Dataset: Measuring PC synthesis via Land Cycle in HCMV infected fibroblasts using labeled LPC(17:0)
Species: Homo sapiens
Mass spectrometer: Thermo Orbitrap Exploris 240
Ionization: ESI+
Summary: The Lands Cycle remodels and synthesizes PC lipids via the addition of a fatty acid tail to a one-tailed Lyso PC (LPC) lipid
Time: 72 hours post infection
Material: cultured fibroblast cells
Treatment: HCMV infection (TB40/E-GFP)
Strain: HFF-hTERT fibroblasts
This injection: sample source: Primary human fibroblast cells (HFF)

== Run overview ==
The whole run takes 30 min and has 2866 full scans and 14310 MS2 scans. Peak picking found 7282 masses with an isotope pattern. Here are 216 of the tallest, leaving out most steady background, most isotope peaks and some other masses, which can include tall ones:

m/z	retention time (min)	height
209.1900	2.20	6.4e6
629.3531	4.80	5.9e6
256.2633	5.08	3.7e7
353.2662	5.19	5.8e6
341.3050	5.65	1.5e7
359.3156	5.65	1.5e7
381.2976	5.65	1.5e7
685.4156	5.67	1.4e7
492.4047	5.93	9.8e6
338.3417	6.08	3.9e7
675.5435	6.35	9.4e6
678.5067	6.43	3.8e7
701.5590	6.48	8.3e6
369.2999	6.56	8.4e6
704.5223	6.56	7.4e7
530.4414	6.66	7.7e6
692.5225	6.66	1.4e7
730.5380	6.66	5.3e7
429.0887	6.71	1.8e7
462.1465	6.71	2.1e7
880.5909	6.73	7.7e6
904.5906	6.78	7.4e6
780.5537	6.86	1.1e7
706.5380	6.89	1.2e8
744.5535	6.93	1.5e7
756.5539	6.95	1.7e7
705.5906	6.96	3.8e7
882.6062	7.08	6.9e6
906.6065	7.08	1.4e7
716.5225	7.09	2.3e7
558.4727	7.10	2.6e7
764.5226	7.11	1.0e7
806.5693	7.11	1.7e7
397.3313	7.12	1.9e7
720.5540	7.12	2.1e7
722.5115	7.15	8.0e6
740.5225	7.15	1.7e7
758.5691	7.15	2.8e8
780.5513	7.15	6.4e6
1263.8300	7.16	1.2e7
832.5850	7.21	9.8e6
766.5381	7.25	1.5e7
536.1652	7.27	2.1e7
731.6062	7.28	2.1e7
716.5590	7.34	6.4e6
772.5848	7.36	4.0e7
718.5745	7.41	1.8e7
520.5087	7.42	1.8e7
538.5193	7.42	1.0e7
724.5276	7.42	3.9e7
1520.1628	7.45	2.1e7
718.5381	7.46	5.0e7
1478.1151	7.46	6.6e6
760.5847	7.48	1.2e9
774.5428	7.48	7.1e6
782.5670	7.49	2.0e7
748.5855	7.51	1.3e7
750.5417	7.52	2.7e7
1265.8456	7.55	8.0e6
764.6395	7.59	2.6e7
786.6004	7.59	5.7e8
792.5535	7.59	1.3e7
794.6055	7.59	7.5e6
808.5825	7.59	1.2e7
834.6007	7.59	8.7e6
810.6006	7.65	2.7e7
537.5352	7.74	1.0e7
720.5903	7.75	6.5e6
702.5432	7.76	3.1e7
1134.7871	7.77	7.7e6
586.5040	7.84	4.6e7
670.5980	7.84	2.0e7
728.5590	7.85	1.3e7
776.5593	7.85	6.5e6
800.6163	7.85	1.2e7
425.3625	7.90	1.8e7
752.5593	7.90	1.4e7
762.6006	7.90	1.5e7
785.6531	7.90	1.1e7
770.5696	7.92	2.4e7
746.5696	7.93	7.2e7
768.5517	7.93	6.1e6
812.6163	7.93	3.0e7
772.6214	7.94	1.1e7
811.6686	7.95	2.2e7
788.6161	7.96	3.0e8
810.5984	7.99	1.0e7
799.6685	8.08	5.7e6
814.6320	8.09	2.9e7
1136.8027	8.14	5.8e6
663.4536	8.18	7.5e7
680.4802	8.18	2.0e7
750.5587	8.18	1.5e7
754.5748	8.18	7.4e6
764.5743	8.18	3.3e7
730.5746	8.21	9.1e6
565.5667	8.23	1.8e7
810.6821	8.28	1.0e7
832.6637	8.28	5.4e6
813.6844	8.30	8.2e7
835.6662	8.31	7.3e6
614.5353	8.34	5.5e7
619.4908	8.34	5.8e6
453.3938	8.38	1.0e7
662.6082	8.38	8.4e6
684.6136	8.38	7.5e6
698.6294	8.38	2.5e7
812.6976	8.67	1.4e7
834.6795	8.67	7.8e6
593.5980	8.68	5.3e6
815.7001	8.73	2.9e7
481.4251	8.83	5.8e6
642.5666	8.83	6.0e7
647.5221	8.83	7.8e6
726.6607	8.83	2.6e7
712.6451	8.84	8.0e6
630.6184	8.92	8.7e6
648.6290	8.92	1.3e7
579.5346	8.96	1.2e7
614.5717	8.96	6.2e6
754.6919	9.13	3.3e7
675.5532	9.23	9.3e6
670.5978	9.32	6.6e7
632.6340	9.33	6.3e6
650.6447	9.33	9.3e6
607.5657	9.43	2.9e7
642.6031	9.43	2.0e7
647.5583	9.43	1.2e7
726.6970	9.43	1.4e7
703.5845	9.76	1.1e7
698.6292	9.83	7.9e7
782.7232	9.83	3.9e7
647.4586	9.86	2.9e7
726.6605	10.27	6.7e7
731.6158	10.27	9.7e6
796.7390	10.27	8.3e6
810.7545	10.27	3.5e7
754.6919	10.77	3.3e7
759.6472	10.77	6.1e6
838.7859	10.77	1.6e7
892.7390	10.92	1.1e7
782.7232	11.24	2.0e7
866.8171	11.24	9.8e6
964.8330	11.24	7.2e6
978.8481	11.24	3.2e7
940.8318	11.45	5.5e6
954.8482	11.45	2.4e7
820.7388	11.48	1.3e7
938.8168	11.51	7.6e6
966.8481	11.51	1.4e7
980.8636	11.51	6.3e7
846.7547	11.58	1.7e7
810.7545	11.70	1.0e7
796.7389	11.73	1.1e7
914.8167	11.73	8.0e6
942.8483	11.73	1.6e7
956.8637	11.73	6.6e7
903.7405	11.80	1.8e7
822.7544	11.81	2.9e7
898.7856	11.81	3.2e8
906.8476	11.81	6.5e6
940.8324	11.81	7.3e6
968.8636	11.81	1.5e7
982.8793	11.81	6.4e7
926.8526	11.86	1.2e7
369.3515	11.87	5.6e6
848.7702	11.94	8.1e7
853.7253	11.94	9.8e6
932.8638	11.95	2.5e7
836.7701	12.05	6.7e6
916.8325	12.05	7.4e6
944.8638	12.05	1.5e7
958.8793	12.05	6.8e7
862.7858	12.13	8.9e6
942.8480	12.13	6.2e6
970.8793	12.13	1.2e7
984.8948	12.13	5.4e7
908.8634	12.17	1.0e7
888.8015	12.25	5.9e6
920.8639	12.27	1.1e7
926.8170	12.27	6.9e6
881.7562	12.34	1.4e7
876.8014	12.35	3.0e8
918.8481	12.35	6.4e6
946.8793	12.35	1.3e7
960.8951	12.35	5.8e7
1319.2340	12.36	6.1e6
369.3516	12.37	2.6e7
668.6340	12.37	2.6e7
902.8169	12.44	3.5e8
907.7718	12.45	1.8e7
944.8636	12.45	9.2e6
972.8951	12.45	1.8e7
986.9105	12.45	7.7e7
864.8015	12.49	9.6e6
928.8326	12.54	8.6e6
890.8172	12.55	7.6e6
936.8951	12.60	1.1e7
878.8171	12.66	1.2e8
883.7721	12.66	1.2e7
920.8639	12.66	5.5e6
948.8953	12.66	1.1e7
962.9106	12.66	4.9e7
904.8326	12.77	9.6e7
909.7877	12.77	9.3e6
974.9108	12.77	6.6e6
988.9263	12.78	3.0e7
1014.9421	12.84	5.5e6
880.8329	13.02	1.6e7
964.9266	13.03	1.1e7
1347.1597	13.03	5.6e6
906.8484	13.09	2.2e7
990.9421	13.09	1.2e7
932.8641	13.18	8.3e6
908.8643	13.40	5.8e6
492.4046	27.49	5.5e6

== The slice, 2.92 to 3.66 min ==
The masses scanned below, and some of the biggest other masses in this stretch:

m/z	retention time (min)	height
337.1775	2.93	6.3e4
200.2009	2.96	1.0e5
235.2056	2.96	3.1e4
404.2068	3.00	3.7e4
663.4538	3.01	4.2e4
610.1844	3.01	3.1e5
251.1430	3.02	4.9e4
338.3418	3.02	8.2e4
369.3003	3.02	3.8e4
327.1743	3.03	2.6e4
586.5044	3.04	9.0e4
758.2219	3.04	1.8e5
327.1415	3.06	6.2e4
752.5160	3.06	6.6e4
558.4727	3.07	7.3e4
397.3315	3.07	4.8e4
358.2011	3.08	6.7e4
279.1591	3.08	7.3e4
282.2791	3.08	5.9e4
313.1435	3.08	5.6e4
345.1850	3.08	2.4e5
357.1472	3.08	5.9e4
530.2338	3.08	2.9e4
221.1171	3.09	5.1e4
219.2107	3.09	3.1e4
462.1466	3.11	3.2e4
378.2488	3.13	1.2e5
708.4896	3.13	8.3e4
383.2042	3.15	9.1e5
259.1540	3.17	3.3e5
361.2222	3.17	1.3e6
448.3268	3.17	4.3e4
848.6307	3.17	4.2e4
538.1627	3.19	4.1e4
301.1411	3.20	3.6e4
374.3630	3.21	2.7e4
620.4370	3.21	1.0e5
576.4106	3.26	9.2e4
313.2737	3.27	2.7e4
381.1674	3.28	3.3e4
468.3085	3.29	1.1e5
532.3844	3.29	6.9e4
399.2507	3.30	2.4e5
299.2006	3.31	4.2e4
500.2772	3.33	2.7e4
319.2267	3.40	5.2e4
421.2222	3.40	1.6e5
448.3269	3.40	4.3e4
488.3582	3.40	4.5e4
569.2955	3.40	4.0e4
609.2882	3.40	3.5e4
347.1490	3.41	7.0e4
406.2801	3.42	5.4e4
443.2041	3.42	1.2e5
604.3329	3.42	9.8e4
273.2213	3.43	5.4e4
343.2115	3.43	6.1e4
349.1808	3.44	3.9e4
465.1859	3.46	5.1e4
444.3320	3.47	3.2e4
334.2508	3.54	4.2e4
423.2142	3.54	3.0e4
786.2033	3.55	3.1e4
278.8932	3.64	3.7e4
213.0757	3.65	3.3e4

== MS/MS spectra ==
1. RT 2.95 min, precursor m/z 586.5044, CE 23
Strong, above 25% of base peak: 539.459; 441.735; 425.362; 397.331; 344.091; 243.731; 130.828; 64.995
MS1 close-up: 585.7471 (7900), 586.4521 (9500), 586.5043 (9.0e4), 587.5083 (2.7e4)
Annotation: Best ion formula, uncertain: C34H68NO6+.

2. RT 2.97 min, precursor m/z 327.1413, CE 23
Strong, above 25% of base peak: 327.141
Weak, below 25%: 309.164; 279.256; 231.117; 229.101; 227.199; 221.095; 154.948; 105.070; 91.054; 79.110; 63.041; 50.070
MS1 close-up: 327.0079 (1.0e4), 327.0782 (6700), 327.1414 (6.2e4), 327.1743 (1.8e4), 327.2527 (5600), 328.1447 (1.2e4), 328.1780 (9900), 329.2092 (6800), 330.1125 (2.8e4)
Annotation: Best ion formula, uncertain: C14H24NaO7+. Another ion of the same compound would help confirm this.

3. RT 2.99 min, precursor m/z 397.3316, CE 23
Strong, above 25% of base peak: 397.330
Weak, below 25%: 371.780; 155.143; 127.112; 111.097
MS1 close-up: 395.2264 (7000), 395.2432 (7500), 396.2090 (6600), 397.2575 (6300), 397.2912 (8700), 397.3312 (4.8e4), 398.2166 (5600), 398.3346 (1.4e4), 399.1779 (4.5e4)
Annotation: Best ion formula, uncertain: C24H45O4+. May be an in-source fragment. Confidence 0.52.
Peak formulas, by exact mass: 127.112 C8H15O+ | 155.143 C10H19O+ | 397.330 precursor

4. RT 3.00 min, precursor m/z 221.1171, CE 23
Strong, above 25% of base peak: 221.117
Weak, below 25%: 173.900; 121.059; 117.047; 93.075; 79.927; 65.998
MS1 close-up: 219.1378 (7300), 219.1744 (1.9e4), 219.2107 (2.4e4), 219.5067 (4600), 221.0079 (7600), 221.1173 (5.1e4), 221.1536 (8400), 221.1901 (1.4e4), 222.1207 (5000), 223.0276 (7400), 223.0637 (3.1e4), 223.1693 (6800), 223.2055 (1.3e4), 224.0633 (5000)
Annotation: Best ion formula, uncertain: C13H17O3+. This scan alone may not settle the call.

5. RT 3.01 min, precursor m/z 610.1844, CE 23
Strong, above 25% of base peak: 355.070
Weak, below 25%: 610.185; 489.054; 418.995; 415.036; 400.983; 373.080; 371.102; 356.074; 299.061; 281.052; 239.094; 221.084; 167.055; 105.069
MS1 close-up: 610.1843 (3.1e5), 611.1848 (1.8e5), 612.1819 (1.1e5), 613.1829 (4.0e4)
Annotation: Reads as siloxane background ion. Confidence 0.95.

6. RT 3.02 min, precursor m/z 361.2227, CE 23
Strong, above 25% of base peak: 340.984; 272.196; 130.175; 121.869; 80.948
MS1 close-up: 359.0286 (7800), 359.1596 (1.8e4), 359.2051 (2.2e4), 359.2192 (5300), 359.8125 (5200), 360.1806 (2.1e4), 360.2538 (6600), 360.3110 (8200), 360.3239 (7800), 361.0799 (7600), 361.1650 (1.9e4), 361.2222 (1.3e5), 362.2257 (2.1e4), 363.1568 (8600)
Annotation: Best ion formula, uncertain: C18H33O7+. This scan alone may not settle the call.

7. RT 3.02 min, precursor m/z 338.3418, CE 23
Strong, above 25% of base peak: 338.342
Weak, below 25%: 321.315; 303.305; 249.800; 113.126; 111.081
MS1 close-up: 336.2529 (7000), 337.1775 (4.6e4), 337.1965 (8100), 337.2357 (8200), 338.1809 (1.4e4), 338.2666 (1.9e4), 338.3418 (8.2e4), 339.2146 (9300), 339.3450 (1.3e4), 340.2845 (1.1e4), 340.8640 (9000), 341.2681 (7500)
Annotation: Ion formula C22H44NO+; adduct and structure open. Confidence 0.97.
Peak formulas, by exact mass: 111.081 C7H11O+ | 303.305 C22H39+ (loss of H2O + NH3) | 321.315 C22H41O+ (loss of NH3) | 338.342 precursor

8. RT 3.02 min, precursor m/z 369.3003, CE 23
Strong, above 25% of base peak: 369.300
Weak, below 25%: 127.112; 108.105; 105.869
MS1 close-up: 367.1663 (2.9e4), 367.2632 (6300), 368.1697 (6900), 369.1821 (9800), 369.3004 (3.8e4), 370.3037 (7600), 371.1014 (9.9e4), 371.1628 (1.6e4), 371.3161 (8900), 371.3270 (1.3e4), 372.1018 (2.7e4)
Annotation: Best ion formula, uncertain: C22H41O4+. May be an in-source fragment.

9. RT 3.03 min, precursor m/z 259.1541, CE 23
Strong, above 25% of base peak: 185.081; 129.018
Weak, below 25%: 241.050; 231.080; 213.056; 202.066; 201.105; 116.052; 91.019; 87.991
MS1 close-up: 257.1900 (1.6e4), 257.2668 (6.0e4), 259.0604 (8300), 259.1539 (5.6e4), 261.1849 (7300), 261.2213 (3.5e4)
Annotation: C13H23O5+; most likely C13H22O5 as [M+H]+. No structure assigned. Confidence 0.89.
Structure candidates for C13H22O5 [M+H]+, most likely first: dibutyl 3-oxopentanedioate, CCCCOC(=O)CC(=O)CC(=O)OCCCC (8%) | dibutyl 2-acetylpropanedioate, CCCCOC(=O)C(C(C)=O)C(=O)OCCCC (4%) | something else (88%)
Peak formulas, by exact mass: 129.018 C5H5O4+ (loss of C8H18O) | 185.081 C9H13O4+ (loss of C4H10O)

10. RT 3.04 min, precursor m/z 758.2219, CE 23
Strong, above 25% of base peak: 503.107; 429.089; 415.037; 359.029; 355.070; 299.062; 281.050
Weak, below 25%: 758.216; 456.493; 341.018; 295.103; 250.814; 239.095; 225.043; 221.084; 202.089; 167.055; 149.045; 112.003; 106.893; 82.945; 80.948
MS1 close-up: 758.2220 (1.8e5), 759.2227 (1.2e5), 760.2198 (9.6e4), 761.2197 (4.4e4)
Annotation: No confident match or formula.

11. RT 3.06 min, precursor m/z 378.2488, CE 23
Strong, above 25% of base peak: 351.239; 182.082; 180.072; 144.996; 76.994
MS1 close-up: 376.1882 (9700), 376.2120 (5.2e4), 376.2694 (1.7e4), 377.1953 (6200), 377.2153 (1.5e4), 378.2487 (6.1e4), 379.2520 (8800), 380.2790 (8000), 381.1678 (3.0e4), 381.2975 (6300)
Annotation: Best ion formula, uncertain: C18H36NO7+. Some main peaks are unassigned, so the spectrum may be mixed.

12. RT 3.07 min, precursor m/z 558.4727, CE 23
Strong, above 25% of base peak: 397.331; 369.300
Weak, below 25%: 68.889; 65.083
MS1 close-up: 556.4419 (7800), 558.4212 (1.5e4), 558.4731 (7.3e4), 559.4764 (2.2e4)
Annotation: Best ion formula, uncertain: C32H64NO6+.
Peak formulas, by exact mass: 369.300 C22H41O4+ (loss of C10H23NO2) | 397.331 C24H45O4+ (loss of C8H19NO2)

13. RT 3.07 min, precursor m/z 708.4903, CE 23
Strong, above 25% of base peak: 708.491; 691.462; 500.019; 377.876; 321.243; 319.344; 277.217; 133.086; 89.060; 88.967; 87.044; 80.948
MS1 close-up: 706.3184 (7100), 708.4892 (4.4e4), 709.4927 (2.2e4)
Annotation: C36H70NO12+; most likely C36H66O12 as [M+NH4]+. No structure assigned. Confidence 0.91.
Structure candidates for C36H66O12 [M+NH4]+, most likely first: CCCCCCCCc1ccc(OCCOCCOCCOCCOCCOCCOCCOCCOCCOCCOCCO)cc1 (42%) | Octoxynol-11, CC(C)(C)CC(C)(C)c1ccc(OCCOCCOCCOCCOCCOCCOCCOCCOCCOCCOCCO)cc1 (36%) | something else (22%)
Peak formulas, by exact mass: 87.044 C4H7O2+ | 89.060 C4H9O2+ | 133.086 C6H13O3+ | 277.217 C18H29O2+ | 321.243 C20H33O3+ | 691.462 C36H67O12+ (loss of NH3) | 708.491 precursor

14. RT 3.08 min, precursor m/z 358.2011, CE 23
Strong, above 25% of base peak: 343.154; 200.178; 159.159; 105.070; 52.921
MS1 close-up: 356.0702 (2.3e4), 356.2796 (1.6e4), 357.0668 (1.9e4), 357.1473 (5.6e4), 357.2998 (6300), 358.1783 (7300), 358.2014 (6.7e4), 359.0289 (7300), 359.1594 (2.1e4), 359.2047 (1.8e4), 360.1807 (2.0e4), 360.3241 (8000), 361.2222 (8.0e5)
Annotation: Best ion formula, uncertain: C21H28NO4+. This scan alone may not settle the call.

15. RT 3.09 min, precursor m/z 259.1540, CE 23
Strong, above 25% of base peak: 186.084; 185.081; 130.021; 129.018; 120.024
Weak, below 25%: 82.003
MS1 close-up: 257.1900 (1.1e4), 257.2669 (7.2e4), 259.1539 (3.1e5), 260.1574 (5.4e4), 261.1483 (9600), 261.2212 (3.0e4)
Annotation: Ion formula C13H23O5+; adduct and structure open. This scan alone may not settle the call. Some main peaks are unassigned, so the spectrum may be mixed.

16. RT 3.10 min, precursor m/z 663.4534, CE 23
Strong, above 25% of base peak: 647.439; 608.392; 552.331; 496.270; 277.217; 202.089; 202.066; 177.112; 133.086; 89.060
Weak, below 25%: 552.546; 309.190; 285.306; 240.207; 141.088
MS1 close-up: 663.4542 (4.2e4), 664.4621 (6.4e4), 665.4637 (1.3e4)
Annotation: Unknown.

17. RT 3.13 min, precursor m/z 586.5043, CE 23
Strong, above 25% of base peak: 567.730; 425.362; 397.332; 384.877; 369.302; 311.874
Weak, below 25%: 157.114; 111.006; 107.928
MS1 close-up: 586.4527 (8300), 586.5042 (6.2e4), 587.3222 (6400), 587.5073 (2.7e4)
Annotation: Best ion formula, uncertain: C34H68NO6+. This scan alone may not settle the call.

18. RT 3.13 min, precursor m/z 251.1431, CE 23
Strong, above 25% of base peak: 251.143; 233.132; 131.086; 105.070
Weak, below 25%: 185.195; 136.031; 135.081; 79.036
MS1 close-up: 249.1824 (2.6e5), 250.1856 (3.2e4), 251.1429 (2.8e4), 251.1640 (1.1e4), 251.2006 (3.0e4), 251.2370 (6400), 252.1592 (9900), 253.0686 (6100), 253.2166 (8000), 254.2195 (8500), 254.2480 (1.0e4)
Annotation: Ion formula C18H19O+; adduct and structure open. Confidence 1.00.
Peak formulas, by exact mass: 105.070 C8H9+ (loss of C10H10O) | 131.086 C10H11+ (loss of C8H8O) | 135.081 C9H11O+ (loss of C9H8) | 233.132 C18H17+ (loss of H2O) | 251.143 precursor

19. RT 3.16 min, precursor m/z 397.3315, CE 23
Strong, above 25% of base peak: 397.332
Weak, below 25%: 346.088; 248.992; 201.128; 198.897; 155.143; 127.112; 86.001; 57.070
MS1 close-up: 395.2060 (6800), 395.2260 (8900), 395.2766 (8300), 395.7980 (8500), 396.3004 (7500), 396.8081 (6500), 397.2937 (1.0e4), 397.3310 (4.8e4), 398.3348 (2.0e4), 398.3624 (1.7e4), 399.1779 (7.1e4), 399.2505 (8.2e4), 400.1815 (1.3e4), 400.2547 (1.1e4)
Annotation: Best ion formula, uncertain: C24H45O4+. Confidence 0.51.
Peak formulas, by exact mass: 57.070 C4H9+ | 127.112 C8H15O+ | 155.143 C10H19O+ | 201.128 C14H17O+ | 397.332 precursor

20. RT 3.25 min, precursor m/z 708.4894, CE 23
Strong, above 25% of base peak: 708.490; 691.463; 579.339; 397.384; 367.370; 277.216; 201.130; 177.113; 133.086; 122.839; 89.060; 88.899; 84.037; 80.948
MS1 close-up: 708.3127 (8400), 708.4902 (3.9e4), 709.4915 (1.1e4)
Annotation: C36H70NO12+; most likely C36H66O12 as [M+NH4]+. No structure assigned. Confidence 0.90.
Structure candidates for C36H66O12 [M+NH4]+, most likely first: CCCCCCCCc1ccc(OCCOCCOCCOCCOCCOCCOCCOCCOCCOCCOCCO)cc1 (42%) | Octoxynol-11, CC(C)(C)CC(C)(C)c1ccc(OCCOCCOCCOCCOCCOCCOCCOCCOCCOCCOCCO)cc1 (36%) | something else (22%)
Peak formulas, by exact mass: 89.060 C4H9O2+ | 133.086 C6H13O3+ | 177.113 C8H17O4+ | 277.216 C18H29O2+ | 579.339 C28H51O12+ (loss of C8H19N) | 691.463 C36H67O12+ (loss of NH3) | 708.490 precursor

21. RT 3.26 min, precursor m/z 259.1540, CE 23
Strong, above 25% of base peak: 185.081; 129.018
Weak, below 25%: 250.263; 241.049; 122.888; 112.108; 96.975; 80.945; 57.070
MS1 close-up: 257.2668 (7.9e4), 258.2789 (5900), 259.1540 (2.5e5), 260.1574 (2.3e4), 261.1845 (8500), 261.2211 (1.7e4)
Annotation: C13H23O5+; most likely C13H22O5 as [M+H]+. No structure assigned. Confidence 0.92.
Structure candidates for C13H22O5 [M+H]+, most likely first: dibutyl 3-oxopentanedioate, CCCCOC(=O)CC(=O)CC(=O)OCCCC (8%) | dibutyl 2-acetylpropanedioate, CCCCOC(=O)C(C(C)=O)C(=O)OCCCC (4%) | something else (88%)
Peak formulas, by exact mass: 129.018 C5H5O4+ (loss of C8H18O) | 185.081 C9H13O4+ (loss of C4H10O)

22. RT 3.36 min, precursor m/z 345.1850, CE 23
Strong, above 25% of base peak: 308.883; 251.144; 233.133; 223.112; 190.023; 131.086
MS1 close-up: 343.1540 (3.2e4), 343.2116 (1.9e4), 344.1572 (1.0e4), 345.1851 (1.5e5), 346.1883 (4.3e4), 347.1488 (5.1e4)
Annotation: Best ion formula, uncertain: C24H25O2+. Confidence 0.81.
Peak formulas, by exact mass: 131.086 C10H11+ | 223.112 C16H15O+ (loss of C8H10O) | 233.133 C18H17+ (loss of C6H8O2) | 251.144 C18H19O+ (loss of C6H6O)

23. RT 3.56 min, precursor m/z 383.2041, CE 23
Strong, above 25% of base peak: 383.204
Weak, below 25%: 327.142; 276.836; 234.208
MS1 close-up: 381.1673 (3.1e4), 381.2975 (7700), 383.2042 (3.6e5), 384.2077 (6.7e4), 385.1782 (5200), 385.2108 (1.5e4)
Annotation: Likely Tributyl citrate, CCCCOC(=O)CC(O)(CC(=O)OCCCC)C(=O)OCCCC (C18H32O7, [M+Na]+). Confidence 0.89.
Structure candidates for C18H32O7 [M+Na]+, most likely first: Tributyl citrate, CCCCOC(=O)CC(O)(CC(=O)OCCCC)C(=O)OCCCC (89%) | something else (11%)
Peak formulas, by exact mass: 327.142 C14H24NaO7+ (loss of C4H8) | 383.204 precursor

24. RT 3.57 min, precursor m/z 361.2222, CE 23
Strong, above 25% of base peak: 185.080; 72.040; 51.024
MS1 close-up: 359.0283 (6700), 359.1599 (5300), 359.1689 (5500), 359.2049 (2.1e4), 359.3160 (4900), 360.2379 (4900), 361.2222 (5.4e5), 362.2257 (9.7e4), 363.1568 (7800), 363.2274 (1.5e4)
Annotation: Elutes with scan 23, and the two masses fit one molecule, C18H32O7, as [M+Na]+ there and [M+H]+ here. The ion is then C18H33O7+.

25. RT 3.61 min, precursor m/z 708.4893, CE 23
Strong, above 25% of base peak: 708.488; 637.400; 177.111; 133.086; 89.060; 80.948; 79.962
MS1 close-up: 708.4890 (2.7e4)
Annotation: C36H70NO12+; most likely C36H66O12 as [M+NH4]+. No structure assigned. This scan alone may not settle the call. Confidence 0.91.
Structure candidates for C36H66O12 [M+NH4]+, most likely first: Octoxynol-11, CC(C)(C)CC(C)(C)c1ccc(OCCOCCOCCOCCOCCOCCOCCOCCOCCOCCOCCO)cc1 (46%) | CCCCCCCCc1ccc(OCCOCCOCCOCCOCCOCCOCCOCCOCCOCCOCCO)cc1 (10%) | something else (44%)
Peak formulas, by exact mass: 89.060 C4H9O2+ | 133.086 C6H13O3+ | 177.111 C8H17O4+ | 708.488 precursor

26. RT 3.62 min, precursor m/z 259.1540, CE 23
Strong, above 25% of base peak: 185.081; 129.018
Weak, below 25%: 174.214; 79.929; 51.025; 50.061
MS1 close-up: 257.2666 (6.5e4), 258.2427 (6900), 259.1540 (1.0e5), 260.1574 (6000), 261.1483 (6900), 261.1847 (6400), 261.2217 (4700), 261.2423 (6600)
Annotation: C13H23O5+; most likely C13H22O5 as [M+H]+. No structure assigned. This scan alone may not settle the call. Confidence 0.86.
Structure candidates for C13H22O5 [M+H]+, most likely first: dibutyl 3-oxopentanedioate, CCCCOC(=O)CC(=O)CC(=O)OCCCC (7%) | dibutyl 2-acetylpropanedioate, CCCCOC(=O)C(C(C)=O)C(=O)OCCCC (4%) | something else (89%)
Peak formulas, by exact mass: 129.018 C5H5O4+ (loss of C8H18O) | 185.081 C9H13O4+ (loss of C4H10O)

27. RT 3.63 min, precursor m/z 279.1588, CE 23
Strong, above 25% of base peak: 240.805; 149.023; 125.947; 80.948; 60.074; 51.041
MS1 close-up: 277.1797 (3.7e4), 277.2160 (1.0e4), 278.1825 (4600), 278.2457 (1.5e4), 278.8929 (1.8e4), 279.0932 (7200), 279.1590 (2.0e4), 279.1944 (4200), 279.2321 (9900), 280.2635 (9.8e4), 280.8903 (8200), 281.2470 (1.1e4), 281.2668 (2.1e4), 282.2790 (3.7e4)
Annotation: Best ion formula, uncertain: C16H23O4+. The spectrum may be mixed.

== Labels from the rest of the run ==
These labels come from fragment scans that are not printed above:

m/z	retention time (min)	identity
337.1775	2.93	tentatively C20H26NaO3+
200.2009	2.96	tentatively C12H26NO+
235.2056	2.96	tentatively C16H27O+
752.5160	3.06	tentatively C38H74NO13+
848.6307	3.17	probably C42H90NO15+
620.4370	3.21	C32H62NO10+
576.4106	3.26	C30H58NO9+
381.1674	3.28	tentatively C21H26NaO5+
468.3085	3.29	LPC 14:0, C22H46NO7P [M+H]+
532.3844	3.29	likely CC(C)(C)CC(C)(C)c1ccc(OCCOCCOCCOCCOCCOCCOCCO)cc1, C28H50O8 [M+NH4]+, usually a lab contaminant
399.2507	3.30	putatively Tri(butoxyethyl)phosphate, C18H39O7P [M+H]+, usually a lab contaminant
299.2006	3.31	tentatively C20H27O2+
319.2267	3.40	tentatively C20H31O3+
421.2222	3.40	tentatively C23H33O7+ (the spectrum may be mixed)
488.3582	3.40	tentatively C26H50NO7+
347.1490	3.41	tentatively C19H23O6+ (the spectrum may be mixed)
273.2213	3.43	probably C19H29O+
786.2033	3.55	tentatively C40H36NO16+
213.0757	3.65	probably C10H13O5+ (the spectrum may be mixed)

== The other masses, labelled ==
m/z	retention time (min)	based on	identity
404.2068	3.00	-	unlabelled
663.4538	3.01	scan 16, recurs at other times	unlabelled (perhaps background, or a peak's tail)
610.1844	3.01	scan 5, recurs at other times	probably a siloxane background ion (perhaps background, or a peak's tail)
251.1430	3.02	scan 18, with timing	C18H19O+, probably an in-source fragment of the molecule that gives 345.1850 (tentatively C24H25O2+)
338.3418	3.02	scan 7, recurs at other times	C22H44NO+ (perhaps background, or a peak's tail)
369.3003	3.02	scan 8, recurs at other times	tentatively C22H41O4+ (perhaps background, or a peak's tail)
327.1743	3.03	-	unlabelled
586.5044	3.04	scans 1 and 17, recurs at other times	tentatively C34H68NO6+ (perhaps background, or a peak's tail)
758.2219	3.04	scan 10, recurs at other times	unlabelled (perhaps background, or a peak's tail)
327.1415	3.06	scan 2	tentatively C14H24NaO7+
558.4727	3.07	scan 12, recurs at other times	tentatively C32H64NO6+ (perhaps background, or a peak's tail)
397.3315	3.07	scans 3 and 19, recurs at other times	tentatively C24H45O4+ (perhaps background, or a peak's tail)
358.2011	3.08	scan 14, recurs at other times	tentatively C21H28NO4+ (perhaps background, or a peak's tail)
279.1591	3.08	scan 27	tentatively C16H23O4+ (the spectrum may be mixed)
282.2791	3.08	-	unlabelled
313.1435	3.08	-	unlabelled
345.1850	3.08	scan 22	tentatively C24H25O2+
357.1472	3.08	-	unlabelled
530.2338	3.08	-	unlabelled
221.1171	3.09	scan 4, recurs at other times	tentatively C13H17O3+ (perhaps background, or a peak's tail)
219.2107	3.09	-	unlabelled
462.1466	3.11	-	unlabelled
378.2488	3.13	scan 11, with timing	probably [M+NH4]+ of the molecule that gives 383.2042 (likely Tributyl citrate), usually a lab contaminant
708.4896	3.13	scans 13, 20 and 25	probably C36H66O12 [M+NH4]+
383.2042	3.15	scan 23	likely Tributyl citrate, C18H32O7 [M+Na]+, usually a lab contaminant
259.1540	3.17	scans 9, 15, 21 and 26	probably C13H22O5 [M+H]+
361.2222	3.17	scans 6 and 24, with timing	probably [M+H]+ of the molecule that gives 383.2042 (likely Tributyl citrate), usually a lab contaminant
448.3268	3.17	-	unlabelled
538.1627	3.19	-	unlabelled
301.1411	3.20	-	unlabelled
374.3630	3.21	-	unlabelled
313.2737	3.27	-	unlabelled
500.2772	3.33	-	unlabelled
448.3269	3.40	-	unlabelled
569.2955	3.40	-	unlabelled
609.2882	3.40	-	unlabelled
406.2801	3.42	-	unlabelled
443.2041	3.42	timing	probably [M+Na]+ of the molecule that gives 421.2222 (tentatively C23H32O7)
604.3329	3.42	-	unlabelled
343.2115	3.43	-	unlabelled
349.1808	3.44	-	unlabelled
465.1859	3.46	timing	probably [M+2Na-H]+ of the molecule that gives 421.2222 (tentatively C23H32O7)
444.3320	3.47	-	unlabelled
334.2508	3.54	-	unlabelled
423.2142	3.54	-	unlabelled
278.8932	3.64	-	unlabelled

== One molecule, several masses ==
- At 3.15 min, 3 masses probably come from one molecule, likely Tributyl citrate (C18H32O7), usually a lab contaminant: 383.2042 [M+Na]+, 361.2222 [M+H]+ and 378.2488 [M+NH4]+.
- At 3.40 min, 3 masses probably come from one molecule, C23H32O7: 421.2222 [M+H]+, 443.2041 [M+Na]+ and 465.1859 [M+2Na-H]+.